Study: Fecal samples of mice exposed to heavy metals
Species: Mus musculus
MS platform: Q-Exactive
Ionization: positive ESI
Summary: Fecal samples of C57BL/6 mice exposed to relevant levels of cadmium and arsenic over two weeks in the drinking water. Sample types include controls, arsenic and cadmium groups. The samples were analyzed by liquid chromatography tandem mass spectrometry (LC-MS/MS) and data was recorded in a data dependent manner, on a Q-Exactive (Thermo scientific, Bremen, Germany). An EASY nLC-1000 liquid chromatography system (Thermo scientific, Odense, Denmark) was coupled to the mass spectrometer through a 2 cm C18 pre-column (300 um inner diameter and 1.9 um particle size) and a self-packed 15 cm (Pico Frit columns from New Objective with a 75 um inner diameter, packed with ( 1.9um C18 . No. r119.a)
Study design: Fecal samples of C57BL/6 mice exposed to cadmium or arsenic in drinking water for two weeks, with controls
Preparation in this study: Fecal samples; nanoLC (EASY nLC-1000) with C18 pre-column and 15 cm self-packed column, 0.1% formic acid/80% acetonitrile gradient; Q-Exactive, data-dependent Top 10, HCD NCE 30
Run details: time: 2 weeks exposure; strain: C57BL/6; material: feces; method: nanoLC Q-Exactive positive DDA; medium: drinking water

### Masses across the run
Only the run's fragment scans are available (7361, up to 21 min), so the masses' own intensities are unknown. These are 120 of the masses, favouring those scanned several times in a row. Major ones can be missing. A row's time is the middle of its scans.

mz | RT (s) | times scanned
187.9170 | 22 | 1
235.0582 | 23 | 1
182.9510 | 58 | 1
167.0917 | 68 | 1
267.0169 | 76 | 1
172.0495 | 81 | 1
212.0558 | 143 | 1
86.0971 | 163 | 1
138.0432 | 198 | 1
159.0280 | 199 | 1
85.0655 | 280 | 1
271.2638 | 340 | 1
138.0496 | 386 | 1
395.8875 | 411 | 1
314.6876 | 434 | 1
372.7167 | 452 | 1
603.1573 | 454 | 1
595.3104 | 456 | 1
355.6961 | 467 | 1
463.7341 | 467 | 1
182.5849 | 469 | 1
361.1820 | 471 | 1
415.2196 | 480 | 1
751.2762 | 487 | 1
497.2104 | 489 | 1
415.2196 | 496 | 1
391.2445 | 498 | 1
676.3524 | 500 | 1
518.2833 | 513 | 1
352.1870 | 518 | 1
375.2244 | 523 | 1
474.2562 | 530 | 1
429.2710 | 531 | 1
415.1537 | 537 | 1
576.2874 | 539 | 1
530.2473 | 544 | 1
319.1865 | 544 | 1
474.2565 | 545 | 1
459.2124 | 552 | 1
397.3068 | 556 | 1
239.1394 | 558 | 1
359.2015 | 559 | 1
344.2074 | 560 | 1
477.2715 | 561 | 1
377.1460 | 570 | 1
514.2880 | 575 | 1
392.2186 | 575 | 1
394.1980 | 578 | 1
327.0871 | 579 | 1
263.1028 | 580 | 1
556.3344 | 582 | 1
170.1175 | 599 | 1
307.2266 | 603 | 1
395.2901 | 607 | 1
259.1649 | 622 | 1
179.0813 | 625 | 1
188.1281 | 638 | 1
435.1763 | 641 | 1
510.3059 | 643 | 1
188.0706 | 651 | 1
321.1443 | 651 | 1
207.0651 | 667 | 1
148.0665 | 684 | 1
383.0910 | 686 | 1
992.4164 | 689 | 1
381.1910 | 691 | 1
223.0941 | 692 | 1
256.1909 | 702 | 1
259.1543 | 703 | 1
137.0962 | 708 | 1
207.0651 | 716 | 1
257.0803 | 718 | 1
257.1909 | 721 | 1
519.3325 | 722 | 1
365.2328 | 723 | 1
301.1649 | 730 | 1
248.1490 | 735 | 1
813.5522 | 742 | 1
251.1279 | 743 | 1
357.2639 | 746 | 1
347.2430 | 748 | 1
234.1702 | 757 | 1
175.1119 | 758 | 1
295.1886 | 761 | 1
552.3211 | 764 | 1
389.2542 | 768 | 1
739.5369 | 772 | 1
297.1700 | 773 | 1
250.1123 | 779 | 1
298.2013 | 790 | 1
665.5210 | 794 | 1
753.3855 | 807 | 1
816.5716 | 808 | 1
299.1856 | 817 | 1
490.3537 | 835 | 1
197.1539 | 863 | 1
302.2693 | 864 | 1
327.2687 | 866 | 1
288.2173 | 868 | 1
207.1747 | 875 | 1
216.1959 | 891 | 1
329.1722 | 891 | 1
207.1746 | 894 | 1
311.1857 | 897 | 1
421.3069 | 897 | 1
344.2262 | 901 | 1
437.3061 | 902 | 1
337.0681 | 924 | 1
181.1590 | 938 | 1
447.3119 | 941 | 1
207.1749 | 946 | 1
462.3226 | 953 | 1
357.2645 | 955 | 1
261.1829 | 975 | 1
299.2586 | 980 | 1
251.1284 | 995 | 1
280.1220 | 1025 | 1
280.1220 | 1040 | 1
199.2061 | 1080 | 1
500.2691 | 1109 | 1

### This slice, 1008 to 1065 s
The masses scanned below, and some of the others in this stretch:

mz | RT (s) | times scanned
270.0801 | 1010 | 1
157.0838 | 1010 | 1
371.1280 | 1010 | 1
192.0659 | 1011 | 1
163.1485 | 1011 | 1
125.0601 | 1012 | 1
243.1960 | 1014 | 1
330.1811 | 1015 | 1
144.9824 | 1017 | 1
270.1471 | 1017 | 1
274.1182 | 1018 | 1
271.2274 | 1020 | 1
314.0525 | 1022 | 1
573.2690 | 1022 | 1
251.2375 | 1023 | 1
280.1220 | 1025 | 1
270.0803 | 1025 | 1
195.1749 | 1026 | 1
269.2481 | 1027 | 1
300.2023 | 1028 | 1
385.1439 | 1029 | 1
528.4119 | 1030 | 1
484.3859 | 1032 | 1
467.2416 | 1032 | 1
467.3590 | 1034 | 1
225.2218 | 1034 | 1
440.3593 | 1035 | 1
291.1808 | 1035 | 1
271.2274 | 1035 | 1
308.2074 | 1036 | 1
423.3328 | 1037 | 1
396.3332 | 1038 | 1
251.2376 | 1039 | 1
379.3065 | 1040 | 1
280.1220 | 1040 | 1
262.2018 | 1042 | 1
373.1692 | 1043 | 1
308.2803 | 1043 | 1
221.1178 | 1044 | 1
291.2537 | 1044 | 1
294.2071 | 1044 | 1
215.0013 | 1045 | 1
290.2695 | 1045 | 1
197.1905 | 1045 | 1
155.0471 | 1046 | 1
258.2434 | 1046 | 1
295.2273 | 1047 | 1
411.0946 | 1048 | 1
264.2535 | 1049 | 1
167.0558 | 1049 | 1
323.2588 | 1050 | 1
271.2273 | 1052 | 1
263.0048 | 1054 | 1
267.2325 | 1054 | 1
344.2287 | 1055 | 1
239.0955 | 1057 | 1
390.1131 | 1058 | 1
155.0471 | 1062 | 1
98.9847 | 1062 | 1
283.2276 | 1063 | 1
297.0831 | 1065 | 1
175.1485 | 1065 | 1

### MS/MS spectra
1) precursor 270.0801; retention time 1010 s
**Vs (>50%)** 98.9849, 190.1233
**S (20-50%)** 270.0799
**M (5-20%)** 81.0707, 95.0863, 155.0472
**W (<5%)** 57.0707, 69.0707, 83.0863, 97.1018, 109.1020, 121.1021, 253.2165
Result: Neutral losses: SO3 to 190.1233. By mass alone: 95.0863 C7H11+, 81.0707 C6H9+. Formula: undetermined. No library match.

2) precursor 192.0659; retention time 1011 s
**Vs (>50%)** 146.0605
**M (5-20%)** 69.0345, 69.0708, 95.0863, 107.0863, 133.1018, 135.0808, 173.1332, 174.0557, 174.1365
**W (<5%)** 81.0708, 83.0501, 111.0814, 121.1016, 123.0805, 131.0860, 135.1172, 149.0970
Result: Likely formula C10H9NO3 ([M+H]+, ion C10H10NO3+). Estimated probability 0.90.
Chance of each structure for C10H9NO3 [M+H]+: (2-oxo-2,3-dihydro-1H-indol-3-yl)acetic acid, O=C(O)CC1C(O)=Nc2ccccc21: 13%; other: 87%
Fragment ions: m/z 69.0345 C4H5O+ (C6H5NO2 lost); m/z 146.0605 C9H8NO+ (CH2O2 lost); m/z 174.0557 C10H8NO2+ (H2O lost)

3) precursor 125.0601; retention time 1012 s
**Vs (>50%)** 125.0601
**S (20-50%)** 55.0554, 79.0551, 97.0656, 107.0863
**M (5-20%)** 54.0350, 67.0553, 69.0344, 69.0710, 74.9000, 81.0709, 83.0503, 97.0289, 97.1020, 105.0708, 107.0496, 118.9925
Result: Ion formula C7H9O2+; adduct and structure open. Estimated probability 1.00.
Fragment ions: m/z 55.0554 C4H7+ (C3H2O2 lost); m/z 67.0553 C5H7+ (C2H2O2 lost); m/z 69.0344 C4H5O+ (C3H4O lost); m/z 69.0710 C5H9+ (C2O2 lost); m/z 79.0551 C6H7+ (CH2O2 lost); m/z 81.0709 C6H9+ (CO2 lost); m/z 83.0503 C5H7O+ (C2H2O lost); m/z 97.0289 C5H5O2+ (C2H4 lost); m/z 97.0656 C6H9O+ (CO lost); m/z 107.0496 C7H7O+ (H2O lost); m/z 125.0601 C7H9O2+ (precursor)

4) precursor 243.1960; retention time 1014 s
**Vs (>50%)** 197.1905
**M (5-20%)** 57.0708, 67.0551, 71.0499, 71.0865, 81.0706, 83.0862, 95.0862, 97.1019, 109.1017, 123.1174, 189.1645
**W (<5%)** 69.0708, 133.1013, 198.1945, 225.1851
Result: Ion formula C14H27O3+; adduct and structure open. This ion alone may not settle the call. Estimated probability 0.98.
Fragment ions: m/z 57.0708 C4H9+ (C10H18O3 lost); m/z 67.0551 C5H7+ (C9H20O3 lost); m/z 69.0708 C5H9+ (C9H18O3 lost); m/z 71.0499 C4H7O+ (C10H20O2 lost); m/z 71.0865 C5H11+ (C9H16O3 lost); m/z 81.0706 C6H9+ (C8H18O3 lost); m/z 83.0862 C6H11+ (C8H16O3 lost); m/z 95.0862 C7H11+ (C7H16O3 lost); m/z 97.1019 C7H13+ (C7H14O3 lost); m/z 109.1017 C8H13+ (C6H14O3 lost); m/z 123.1174 C9H15+ (C5H12O3 lost); m/z 133.1013 C10H13+; m/z 189.1645 C14H21+ (3 H2O lost); m/z 197.1905 C13H25O+ (CH2O2 lost)

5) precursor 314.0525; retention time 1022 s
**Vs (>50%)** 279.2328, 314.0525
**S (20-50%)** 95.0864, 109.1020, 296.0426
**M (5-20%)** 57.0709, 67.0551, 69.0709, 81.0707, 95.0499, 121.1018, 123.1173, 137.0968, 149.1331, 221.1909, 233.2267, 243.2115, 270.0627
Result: Neutral losses: H2O to 296.0426, CO2 to 270.0627. By mass alone: 137.0968 C9H13O+, 109.1020 C8H13+, 95.0864 C7H11+, 95.0499 C6H7O+, 81.0707 C6H9+, 69.0709 C5H9+, 67.0551 C5H7+, 57.0709 C4H9+. Formula: undetermined. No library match.

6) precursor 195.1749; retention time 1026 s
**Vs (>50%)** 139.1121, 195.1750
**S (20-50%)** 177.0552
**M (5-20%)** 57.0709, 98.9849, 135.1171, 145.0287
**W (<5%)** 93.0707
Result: Ion formula C13H23O+; adduct and structure open. Estimated probability 0.99.
Fragment ions: m/z 57.0709 C4H9+ (C9H14O lost); m/z 135.1171 C10H15+ (C3H8O lost); m/z 139.1121 C9H15O+ (C4H8 lost); m/z 195.1750 C13H23O+ (precursor)

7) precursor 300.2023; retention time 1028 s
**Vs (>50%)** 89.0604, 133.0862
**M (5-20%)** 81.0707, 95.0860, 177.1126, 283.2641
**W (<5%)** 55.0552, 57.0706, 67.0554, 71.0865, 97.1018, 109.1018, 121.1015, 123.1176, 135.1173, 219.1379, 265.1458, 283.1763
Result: [M+NH4]+ of C12H26O7: Hexaethylene glycol, OCCOCCOCCOCCOCCOCCO. Estimated probability 0.90. Class: Organooxygen compounds.
Chance of each structure for C12H26O7 [M+NH4]+: Hexaethylene glycol, OCCOCCOCCOCCOCCOCCO: 90%; other: 10%
Fragment ions: m/z 81.0707 C6H9+; m/z 89.0604 C4H9O2+ from *CCOCCO; m/z 95.0860 C7H11+; m/z 133.0862 C6H13O3+ from *CCOCCOCCO

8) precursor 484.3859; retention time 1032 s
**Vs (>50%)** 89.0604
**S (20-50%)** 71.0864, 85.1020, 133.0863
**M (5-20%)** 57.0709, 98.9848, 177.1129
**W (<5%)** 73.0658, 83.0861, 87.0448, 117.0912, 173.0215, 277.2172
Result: [M+NH4]+ of C24H50O8; a weak lead is CCCCCCCCCCOCCOCCOCCOCCOCCOCCOCCO or something close to it. Estimated probability 0.65. Class: Organooxygen compounds.
Fragment ions: m/z 57.0709 C4H9+; m/z 71.0864 C5H11+; m/z 85.1020 C6H13+; m/z 89.0604 C4H9O2+; m/z 133.0863 C6H13O3+; m/z 177.1129 C8H17O4+

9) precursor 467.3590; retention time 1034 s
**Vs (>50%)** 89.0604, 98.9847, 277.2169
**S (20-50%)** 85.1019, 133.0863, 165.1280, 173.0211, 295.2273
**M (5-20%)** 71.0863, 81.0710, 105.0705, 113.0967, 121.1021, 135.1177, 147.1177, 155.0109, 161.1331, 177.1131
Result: Appears at about the same time as scan 8, and the two masses fit one molecule, C24H50O8, as [M+NH4]+ there and [M+H]+ here. The ion is then C24H51O8+.
Fragment ions: m/z 71.0863 C5H11+; m/z 81.0710 C6H9+; m/z 85.1019 C6H13+; m/z 89.0604 C4H9O2+; m/z 105.0705 C8H9+; m/z 113.0967 C7H13O+; m/z 121.1021 C9H13+; m/z 133.0863 C6H13O3+; m/z 135.1177 C10H15+; m/z 147.1177 C11H15+; m/z 161.1331 C12H17+; m/z 165.1280 C11H17O+; m/z 177.1131 C8H17O4+

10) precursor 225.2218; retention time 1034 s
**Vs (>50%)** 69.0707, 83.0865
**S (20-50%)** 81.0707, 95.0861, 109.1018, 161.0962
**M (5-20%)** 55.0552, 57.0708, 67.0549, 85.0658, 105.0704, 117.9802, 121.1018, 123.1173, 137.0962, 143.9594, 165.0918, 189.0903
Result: Likely formula C15H28O ([M+H]+, ion C15H29O+). Estimated probability 0.94.
Fragment ions: m/z 55.0552 C4H7+ (C11H22O lost); m/z 57.0708 C4H9+ (C11H20O lost); m/z 67.0549 C5H7+ (C10H22O lost); m/z 69.0707 C5H9+ (C10H20O lost); m/z 81.0707 C6H9+ (C9H20O lost); m/z 83.0865 C6H11+ (C9H18O lost); m/z 85.0658 C5H9O+ (C10H20 lost); m/z 95.0861 C7H11+ (C8H18O lost); m/z 109.1018 C8H13+ (C7H16O lost); m/z 121.1018 C9H13+; m/z 123.1173 C9H15+ (C6H14O lost)

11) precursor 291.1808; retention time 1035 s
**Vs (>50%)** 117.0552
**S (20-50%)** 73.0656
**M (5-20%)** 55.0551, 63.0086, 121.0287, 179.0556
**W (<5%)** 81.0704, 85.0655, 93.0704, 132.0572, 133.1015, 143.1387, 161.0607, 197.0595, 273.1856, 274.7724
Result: Likely formula C14H26O6 ([M+H]+, ion C14H27O6+). Estimated probability 0.95.
Chance of each structure for C14H26O6 [M+H]+: CC(OC(=O)OC(C)(C)C)C(C)OC(=O)OC(C)(C)C: 8%; CC(C)COC(=O)OC(C)C(C)OC(=O)OCC(C)C: 4%; butan-2-yl 3-butan-2-yloxycarbonyloxybutan-2-yl carbonate, CCC(C)OC(=O)OC(C)C(C)OC(=O)OC(C)CC: 4%; other: 84%
Fragment ions: m/z 55.0551 C4H7+; m/z 63.0086 CH3O3+; m/z 73.0656 C4H9O+; m/z 117.0552 C5H9O3+ (C9H18O3 lost); m/z 121.0287 C7H5O2+; m/z 179.0556 C6H11O6+ (C8H16 lost)

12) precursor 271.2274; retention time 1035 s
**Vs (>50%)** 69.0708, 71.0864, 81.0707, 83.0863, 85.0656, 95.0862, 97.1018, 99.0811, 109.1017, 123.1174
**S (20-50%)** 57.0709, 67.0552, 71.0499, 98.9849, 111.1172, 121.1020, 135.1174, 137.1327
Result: Ion formula C16H31O3+; adduct and structure open. Estimated probability 1.00. Class: Fatty Acyls.
Fragment ions: m/z 57.0709 C4H9+; m/z 67.0552 C5H7+; m/z 69.0708 C5H9+; m/z 71.0499 C4H7O+; m/z 71.0864 C5H11+; m/z 81.0707 C6H9+ (C10H22O3 lost); m/z 83.0863 C6H11+ (C10H20O3 lost); m/z 85.0656 C5H9O+ (C11H22O2 lost); m/z 95.0862 C7H11+ (C9H20O3 lost); m/z 97.1018 C7H13+ (C9H18O3 lost); m/z 99.0811 C6H11O+ (C10H20O2 lost); m/z 109.1017 C8H13+ (C8H18O3 lost); m/z 111.1172 C8H15+ (C8H16O3 lost); m/z 121.1020 C9H13+; m/z 123.1174 C9H15+ (C7H16O3 lost); m/z 135.1174 C10H15+; m/z 137.1327 C10H17+ (C6H14O3 lost)

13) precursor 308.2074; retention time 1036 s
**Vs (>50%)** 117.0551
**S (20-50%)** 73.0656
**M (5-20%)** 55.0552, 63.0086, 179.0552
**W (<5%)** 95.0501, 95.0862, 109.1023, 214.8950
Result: Elutes with scan 11, and together they fit one molecule, C14H26O6, as [M+H]+ there and [M+NH4]+ here. The ion is then C14H30NO6+.
Fragment ions: m/z 55.0552 C4H7+; m/z 63.0086 CH3O3+; m/z 73.0656 C4H9O+; m/z 117.0551 C5H9O3+ (C9H21NO3 lost); m/z 179.0552 C6H11O6+ (C8H19N lost)

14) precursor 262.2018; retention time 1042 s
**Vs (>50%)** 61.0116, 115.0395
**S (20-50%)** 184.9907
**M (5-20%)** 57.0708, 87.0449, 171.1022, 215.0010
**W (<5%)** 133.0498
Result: Ion formula probably C13H28NO4+. Some main peaks are unassigned, so the spectrum may be mixed.

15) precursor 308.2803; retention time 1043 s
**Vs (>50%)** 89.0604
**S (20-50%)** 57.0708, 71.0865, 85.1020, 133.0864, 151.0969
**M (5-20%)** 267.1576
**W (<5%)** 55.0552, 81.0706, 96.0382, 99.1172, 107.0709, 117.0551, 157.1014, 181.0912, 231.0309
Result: Likely formula C16H34O4 ([M+NH4]+, ion C16H38NO4+). Estimated probability 0.95. Class: Organooxygen compounds.
Chance of each structure for C16H34O4 [M+NH4]+: 2-[2-(2-decoxyethoxy)ethoxy]ethanol, CCCCCCCCCCOCCOCCOCCO: 49%; 2-[2-[2-(8-methylnonoxy)ethoxy]ethoxy]ethanol, CC(C)CCCCCCCOCCOCCOCCO: 14%; 2-[2-[2-(3-methylnonoxy)ethoxy]ethoxy]ethanol, CCCCCCC(C)CCOCCOCCOCCO: 6%; 2-[2-[2-(7-methylnonoxy)ethoxy]ethoxy]ethanol, CCC(C)CCCCCCOCCOCCOCCO: 4%; other: 27%
Fragment ions: m/z 57.0708 C4H9+; m/z 71.0865 C5H11+; m/z 85.1020 C6H13+; m/z 151.0969 C6H15O4+ (C10H23N lost)

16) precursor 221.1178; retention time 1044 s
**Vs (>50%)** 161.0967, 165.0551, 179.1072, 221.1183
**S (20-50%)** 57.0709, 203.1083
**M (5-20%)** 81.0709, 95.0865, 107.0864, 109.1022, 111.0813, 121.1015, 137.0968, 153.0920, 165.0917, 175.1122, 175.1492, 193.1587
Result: Ion formula C13H17O3+; adduct and structure open. Estimated probability 1.00.
Fragment ions: m/z 57.0709 C4H9+ (C9H8O3 lost); m/z 81.0709 C6H9+ (C7H8O3 lost); m/z 95.0865 C7H11+ (C6H6O3 lost); m/z 107.0864 C8H11+ (C5H6O3 lost); m/z 109.1022 C8H13+ (C5H4O3 lost); m/z 111.0813 C7H11O+ (C6H6O2 lost); m/z 121.1015 C9H13+ (C4H4O3 lost); m/z 137.0968 C9H13O+ (C4H4O2 lost); m/z 153.0920 C9H13O2+ (C4H4O lost); m/z 161.0967 C11H13O+ (C2H4O2 lost); m/z 165.0551 C9H9O3+ (C4H8 lost); m/z 165.0917 C10H13O2+ (C3H4O lost); m/z 175.1122 C12H15O+ (CH2O2 lost); m/z 179.1072 C11H15O2+ (C2H2O lost); m/z 203.1083 C13H15O2+ (H2O lost); m/z 221.1183 C13H17O3+ (precursor)

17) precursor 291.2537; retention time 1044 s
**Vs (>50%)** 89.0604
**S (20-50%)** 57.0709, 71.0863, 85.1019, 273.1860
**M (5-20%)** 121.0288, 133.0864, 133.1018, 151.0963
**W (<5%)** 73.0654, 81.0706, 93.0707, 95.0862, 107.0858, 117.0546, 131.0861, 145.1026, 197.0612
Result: Appears at about the same time as scan 15, and the two masses fit one molecule, C16H34O4, as [M+NH4]+ there and [M+H]+ here. [M+H]+ of C16H34O4; probably 2-[2-(2-decoxyethoxy)ethoxy]ethanol, CCCCCCCCCCOCCOCCOCCO or a near isomer. Estimated probability 0.70. Class: Organooxygen compounds.
Fragment ions: m/z 57.0709 C4H9+; m/z 71.0863 C5H11+; m/z 85.1019 C6H13+; m/z 133.1018 C10H13+; m/z 151.0963 C6H15O4+ (C10H20 lost)

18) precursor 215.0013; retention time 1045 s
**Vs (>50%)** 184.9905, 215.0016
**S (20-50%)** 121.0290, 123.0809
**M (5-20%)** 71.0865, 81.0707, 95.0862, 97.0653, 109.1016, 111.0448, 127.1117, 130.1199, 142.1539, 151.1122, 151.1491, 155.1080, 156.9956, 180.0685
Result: Neutral losses: CH2O to 184.9905. By mass alone: 111.0448 C6H7O2+. Formula: undetermined. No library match.

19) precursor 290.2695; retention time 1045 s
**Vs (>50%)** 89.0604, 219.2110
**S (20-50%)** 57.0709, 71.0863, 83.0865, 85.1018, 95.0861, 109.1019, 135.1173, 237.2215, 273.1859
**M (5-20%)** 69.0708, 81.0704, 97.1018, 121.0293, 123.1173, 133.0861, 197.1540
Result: Ion formula C16H36NO3+; adduct and structure open. Estimated probability 0.97.
Fragment ions: m/z 57.0709 C4H9+; m/z 69.0708 C5H9+; m/z 71.0863 C5H11+; m/z 81.0704 C6H9+; m/z 83.0865 C6H11+; m/z 85.1018 C6H13+; m/z 95.0861 C7H11+; m/z 97.1018 C7H13+; m/z 109.1019 C8H13+; m/z 123.1173 C9H15+; m/z 135.1173 C10H15+; m/z 219.2110 C16H27+; m/z 237.2215 C16H29O+ (2 H2O + NH3 lost)

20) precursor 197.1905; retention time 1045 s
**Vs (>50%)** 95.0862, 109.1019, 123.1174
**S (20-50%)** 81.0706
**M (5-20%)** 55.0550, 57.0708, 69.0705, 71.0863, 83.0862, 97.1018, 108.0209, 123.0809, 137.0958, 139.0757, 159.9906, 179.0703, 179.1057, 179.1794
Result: Ion formula C13H25O+; adduct and structure open. Estimated probability 0.92.
Fragment ions: m/z 55.0550 C4H7+ (C9H18O lost); m/z 57.0708 C4H9+ (C9H16O lost); m/z 69.0705 C5H9+ (C8H16O lost); m/z 71.0863 C5H11+ (C8H14O lost); m/z 81.0706 C6H9+ (C7H16O lost); m/z 83.0862 C6H11+ (C7H14O lost); m/z 95.0862 C7H11+ (C6H14O lost); m/z 97.1018 C7H13+ (C6H12O lost); m/z 109.1019 C8H13+ (C5H12O lost); m/z 123.1174 C9H15+ (C4H10O lost); m/z 179.1794 C13H23+ (H2O lost)

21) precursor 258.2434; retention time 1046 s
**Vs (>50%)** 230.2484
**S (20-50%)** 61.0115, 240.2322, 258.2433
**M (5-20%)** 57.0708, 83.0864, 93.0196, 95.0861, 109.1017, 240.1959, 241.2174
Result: Ion formula C15H32NO2+; adduct and structure open. Estimated probability 1.00.
Fragment ions: m/z 57.0708 C4H9+; m/z 83.0864 C6H11+ (C9H21NO2 lost); m/z 95.0861 C7H11+; m/z 109.1017 C8H13+; m/z 230.2484 C14H32NO+ (CO lost); m/z 240.2322 C15H30NO+ (H2O lost); m/z 241.2174 C15H29O2+ (NH3 lost); m/z 258.2433 C15H32NO2+ (precursor)

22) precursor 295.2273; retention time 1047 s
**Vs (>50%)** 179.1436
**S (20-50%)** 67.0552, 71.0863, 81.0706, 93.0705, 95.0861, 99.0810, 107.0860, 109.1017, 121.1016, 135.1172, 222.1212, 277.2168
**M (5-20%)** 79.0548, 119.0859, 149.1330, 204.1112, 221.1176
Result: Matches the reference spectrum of FA 18:3;O: C18H30O3, ion [M+H]+.
Fragment ions: m/z 67.0552 C5H7+; m/z 71.0863 C5H11+; m/z 79.0548 C6H7+; m/z 81.0706 C6H9+; m/z 93.0705 C7H9+; m/z 95.0861 C7H11+; m/z 99.0810 C6H11O+ (C12H20O2 lost); m/z 107.0860 C8H11+ (C10H20O3 lost); m/z 109.1017 C8H13+ (C10H18O3 lost); m/z 119.0859 C9H11+ (C9H20O3 lost); m/z 121.1016 C9H13+ (C9H18O3 lost); m/z 135.1172 C10H15+ (C8H16O3 lost); m/z 149.1330 C11H17+ (C7H14O3 lost); m/z 179.1436 C12H19O+ (C6H12O2 lost); m/z 277.2168 C18H29O2+ (H2O lost)

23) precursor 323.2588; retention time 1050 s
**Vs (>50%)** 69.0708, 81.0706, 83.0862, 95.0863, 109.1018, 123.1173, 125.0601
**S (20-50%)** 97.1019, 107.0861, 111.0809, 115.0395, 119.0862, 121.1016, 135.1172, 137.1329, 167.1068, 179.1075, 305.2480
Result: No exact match. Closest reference: FA 18:1 ([M+H-H2O]+ 265.2526), shifted by +58.0055 (+C2H2O2). That gives C20H35O3+. The link is tentative.
Fragment ions: m/z 69.0708 C5H9+; m/z 81.0706 C6H9+; m/z 83.0862 C6H11+; m/z 95.0863 C7H11+; m/z 97.1019 C7H13+; m/z 107.0861 C8H11+; m/z 109.1018 C8H13+; m/z 111.0809 C7H11O+; m/z 115.0395 C5H7O3+; m/z 121.1016 C9H13+; m/z 123.1173 C9H15+; m/z 125.0601 C7H9O2+ (C13H26O lost); m/z 135.1172 C10H15+ (C10H20O3 lost); m/z 137.1329 C10H17+ (C10H18O3 lost); m/z 167.1068 C10H15O2+ (C10H20O lost); m/z 179.1075 C11H15O2+ (C9H20O lost); m/z 305.2480 C20H33O2+ (H2O lost)

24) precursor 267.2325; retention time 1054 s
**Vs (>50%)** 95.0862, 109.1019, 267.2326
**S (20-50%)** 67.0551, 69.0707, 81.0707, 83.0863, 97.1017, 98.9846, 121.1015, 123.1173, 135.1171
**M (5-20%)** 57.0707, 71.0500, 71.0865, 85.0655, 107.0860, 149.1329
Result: Ion formula C17H31O2+; adduct and structure open. Estimated probability 0.98.
Fragment ions: m/z 57.0707 C4H9+; m/z 67.0551 C5H7+; m/z 69.0707 C5H9+ (C12H22O2 lost); m/z 71.0500 C4H7O+ (C13H24O lost); m/z 71.0865 C5H11+ (C12H20O2 lost); m/z 81.0707 C6H9+ (C11H22O2 lost); m/z 83.0863 C6H11+ (C11H20O2 lost); m/z 85.0655 C5H9O+ (C12H22O lost); m/z 95.0862 C7H11+ (C10H20O2 lost); m/z 97.1017 C7H13+ (C10H18O2 lost); m/z 107.0860 C8H11+ (C9H20O2 lost); m/z 109.1019 C8H13+ (C9H18O2 lost); m/z 121.1015 C9H13+ (C8H18O2 lost); m/z 123.1173 C9H15+ (C8H16O2 lost); m/z 135.1171 C10H15+ (C7H16O2 lost); m/z 149.1329 C11H17+ (C6H14O2 lost); m/z 267.2326 C17H31O2+ (precursor)

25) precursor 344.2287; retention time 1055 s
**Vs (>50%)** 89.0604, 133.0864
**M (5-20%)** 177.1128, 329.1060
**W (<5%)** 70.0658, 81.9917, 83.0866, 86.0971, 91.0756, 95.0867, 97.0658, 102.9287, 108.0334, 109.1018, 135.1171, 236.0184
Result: [M+NH4]+ of C14H30O8: heptaethylene glycol, OCCOCCOCCOCCOCCOCCOCCO. Estimated probability 0.92. Class: Organooxygen compounds.
Chance of each structure for C14H30O8 [M+NH4]+: heptaethylene glycol, OCCOCCOCCOCCOCCOCCOCCO: 92%; other: 8%
Fragment ions: m/z 89.0604 C4H9O2+ from *CCOCCO; m/z 133.0864 C6H13O3+ from *CCOCCOCCO; m/z 177.1128 C8H17O4+ from *CCOCCOCCOCCO

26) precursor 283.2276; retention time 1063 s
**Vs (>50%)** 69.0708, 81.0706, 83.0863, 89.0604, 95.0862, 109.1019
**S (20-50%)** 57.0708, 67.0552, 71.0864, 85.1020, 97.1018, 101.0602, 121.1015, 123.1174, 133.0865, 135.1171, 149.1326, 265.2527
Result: Ion formula C17H31O3+; adduct and structure open. Estimated probability 0.99.
Fragment ions: m/z 57.0708 C4H9+; m/z 67.0552 C5H7+; m/z 69.0708 C5H9+; m/z 71.0864 C5H11+; m/z 81.0706 C6H9+; m/z 83.0863 C6H11+; m/z 85.1020 C6H13+ (C11H18O3 lost); m/z 95.0862 C7H11+ (C10H20O3 lost); m/z 97.1018 C7H13+ (C10H18O3 lost); m/z 101.0602 C5H9O2+ (C12H22O lost); m/z 109.1019 C8H13+ (C9H18O3 lost); m/z 121.1015 C9H13+ (C8H18O3 lost); m/z 123.1174 C9H15+ (C8H16O3 lost); m/z 135.1171 C10H15+ (C7H16O3 lost); m/z 149.1326 C11H17+ (C6H14O3 lost)

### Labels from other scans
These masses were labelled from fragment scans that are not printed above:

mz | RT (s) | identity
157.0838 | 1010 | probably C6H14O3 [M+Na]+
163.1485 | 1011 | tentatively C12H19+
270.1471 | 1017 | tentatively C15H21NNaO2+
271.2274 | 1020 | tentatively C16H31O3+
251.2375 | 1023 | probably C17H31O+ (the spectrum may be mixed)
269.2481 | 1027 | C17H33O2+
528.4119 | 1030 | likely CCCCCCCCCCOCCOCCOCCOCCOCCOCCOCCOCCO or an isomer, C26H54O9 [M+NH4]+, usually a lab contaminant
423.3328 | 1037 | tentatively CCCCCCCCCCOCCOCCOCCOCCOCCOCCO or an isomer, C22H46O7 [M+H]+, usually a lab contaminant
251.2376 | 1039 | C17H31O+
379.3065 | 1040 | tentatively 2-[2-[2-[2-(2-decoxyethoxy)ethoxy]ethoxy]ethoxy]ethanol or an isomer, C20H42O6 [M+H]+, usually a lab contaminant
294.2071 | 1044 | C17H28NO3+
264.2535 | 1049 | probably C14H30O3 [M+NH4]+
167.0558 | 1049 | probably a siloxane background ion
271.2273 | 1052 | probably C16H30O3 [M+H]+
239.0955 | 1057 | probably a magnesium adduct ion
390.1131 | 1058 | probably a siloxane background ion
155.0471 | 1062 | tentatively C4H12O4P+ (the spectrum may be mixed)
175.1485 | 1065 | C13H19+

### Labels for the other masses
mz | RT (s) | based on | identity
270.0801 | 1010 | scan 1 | unlabelled
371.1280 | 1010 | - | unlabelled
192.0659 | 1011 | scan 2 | probably C10H9NO3 [M+H]+
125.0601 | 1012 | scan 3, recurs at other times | C7H9O2+ (perhaps background, or a peak's tail)
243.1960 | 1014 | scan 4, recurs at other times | probably C14H27O3+ (perhaps background, or a peak's tail)
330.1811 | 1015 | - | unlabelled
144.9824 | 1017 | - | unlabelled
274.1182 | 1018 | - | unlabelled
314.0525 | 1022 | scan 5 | unlabelled
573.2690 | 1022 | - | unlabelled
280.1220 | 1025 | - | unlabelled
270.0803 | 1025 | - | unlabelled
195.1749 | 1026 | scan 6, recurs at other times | C13H23O+ (perhaps background, or a peak's tail)
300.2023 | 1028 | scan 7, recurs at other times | Hexaethylene glycol, C12H26O7 [M+NH4]+, usually a lab contaminant (perhaps background, or a peak's tail)
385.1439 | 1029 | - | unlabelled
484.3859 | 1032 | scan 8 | tentatively CCCCCCCCCCOCCOCCOCCOCCOCCOCCOCCO or an isomer, C24H50O8 [M+NH4]+, usually a lab contaminant
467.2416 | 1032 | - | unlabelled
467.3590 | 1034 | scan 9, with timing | probably [M+H]+ of the molecule that gives 484.3859 (tentatively CCCCCCCCCCOCCOCCOCCOCCOCCOCCOCCO or an isomer), usually a lab contaminant
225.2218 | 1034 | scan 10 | probably C15H28O [M+H]+
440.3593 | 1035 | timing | probably [M+NH4]+ of the molecule that gives 423.3328 (tentatively CCCCCCCCCCOCCOCCOCCOCCOCCOCCO or an isomer), usually a lab contaminant
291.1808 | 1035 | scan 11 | probably C14H26O6 [M+H]+
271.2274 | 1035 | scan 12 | C16H31O3+
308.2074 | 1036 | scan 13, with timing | probably [M+NH4]+ of the molecule that gives 291.1808 (C14H26O6)
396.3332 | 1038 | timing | probably [M+NH4]+ of the molecule that gives 379.3065 (C20H42O6), usually a lab contaminant
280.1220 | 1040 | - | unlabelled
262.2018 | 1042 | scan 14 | tentatively C13H28NO4+ (the spectrum may be mixed)
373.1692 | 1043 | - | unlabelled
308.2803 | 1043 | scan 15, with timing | probably [M+NH4]+ of the molecule that gives 291.2537 (likely 2-[2-(2-decoxyethoxy)ethoxy]ethanol or an isomer), usually a lab contaminant
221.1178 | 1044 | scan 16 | C13H17O3+
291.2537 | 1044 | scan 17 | likely 2-[2-(2-decoxyethoxy)ethoxy]ethanol or an isomer, C16H34O4 [M+H]+, usually a lab contaminant
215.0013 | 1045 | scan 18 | unlabelled
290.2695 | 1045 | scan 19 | C16H36NO3+
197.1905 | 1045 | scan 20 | C13H25O+
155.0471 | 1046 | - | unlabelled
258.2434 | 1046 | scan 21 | C15H32NO2+
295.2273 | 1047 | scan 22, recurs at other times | putatively FA 18:3;O, C18H30O3 [M+H]+ (perhaps background, or a peak's tail)
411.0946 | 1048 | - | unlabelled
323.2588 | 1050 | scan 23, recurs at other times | C20H35O3+ (perhaps background, or a peak's tail)
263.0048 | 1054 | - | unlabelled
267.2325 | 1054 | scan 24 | C17H31O2+
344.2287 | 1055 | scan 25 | heptaethylene glycol, C14H30O8 [M+NH4]+, usually a lab contaminant
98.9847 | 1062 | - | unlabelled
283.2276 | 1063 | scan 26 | C17H31O3+
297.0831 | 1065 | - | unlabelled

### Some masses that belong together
- At 1032 s, 2 masses probably come from one molecule, tentatively CCCCCCCCCCOCCOCCOCCOCCOCCOCCOCCO or an isomer (C24H50O8), usually a lab contaminant: 484.3859 [M+NH4]+ and 467.3590 [M+H]+.
- At 1035 s, 2 masses probably come from one molecule, C14H26O6: 291.1808 [M+H]+ and 308.2074 [M+NH4]+.
- At 1037 s, 2 masses probably come from one molecule, tentatively CCCCCCCCCCOCCOCCOCCOCCOCCOCCO or an isomer (C22H46O7), usually a lab contaminant: 423.3328 [M+H]+ and 440.3593 [M+NH4]+.
- At 1040 s, 2 masses probably come from one molecule, tentatively 2-[2-[2-[2-(2-decoxyethoxy)ethoxy]ethoxy]ethoxy]ethanol or an isomer (C20H42O6), usually a lab contaminant: 379.3065 [M+H]+ and 396.3332 [M+NH4]+.
- At 1044 s, 2 masses probably come from one molecule, likely 2-[2-(2-decoxyethoxy)ethoxy]ethanol or an isomer (C16H34O4), usually a lab contaminant: 291.2537 [M+H]+ and 308.2803 [M+NH4]+.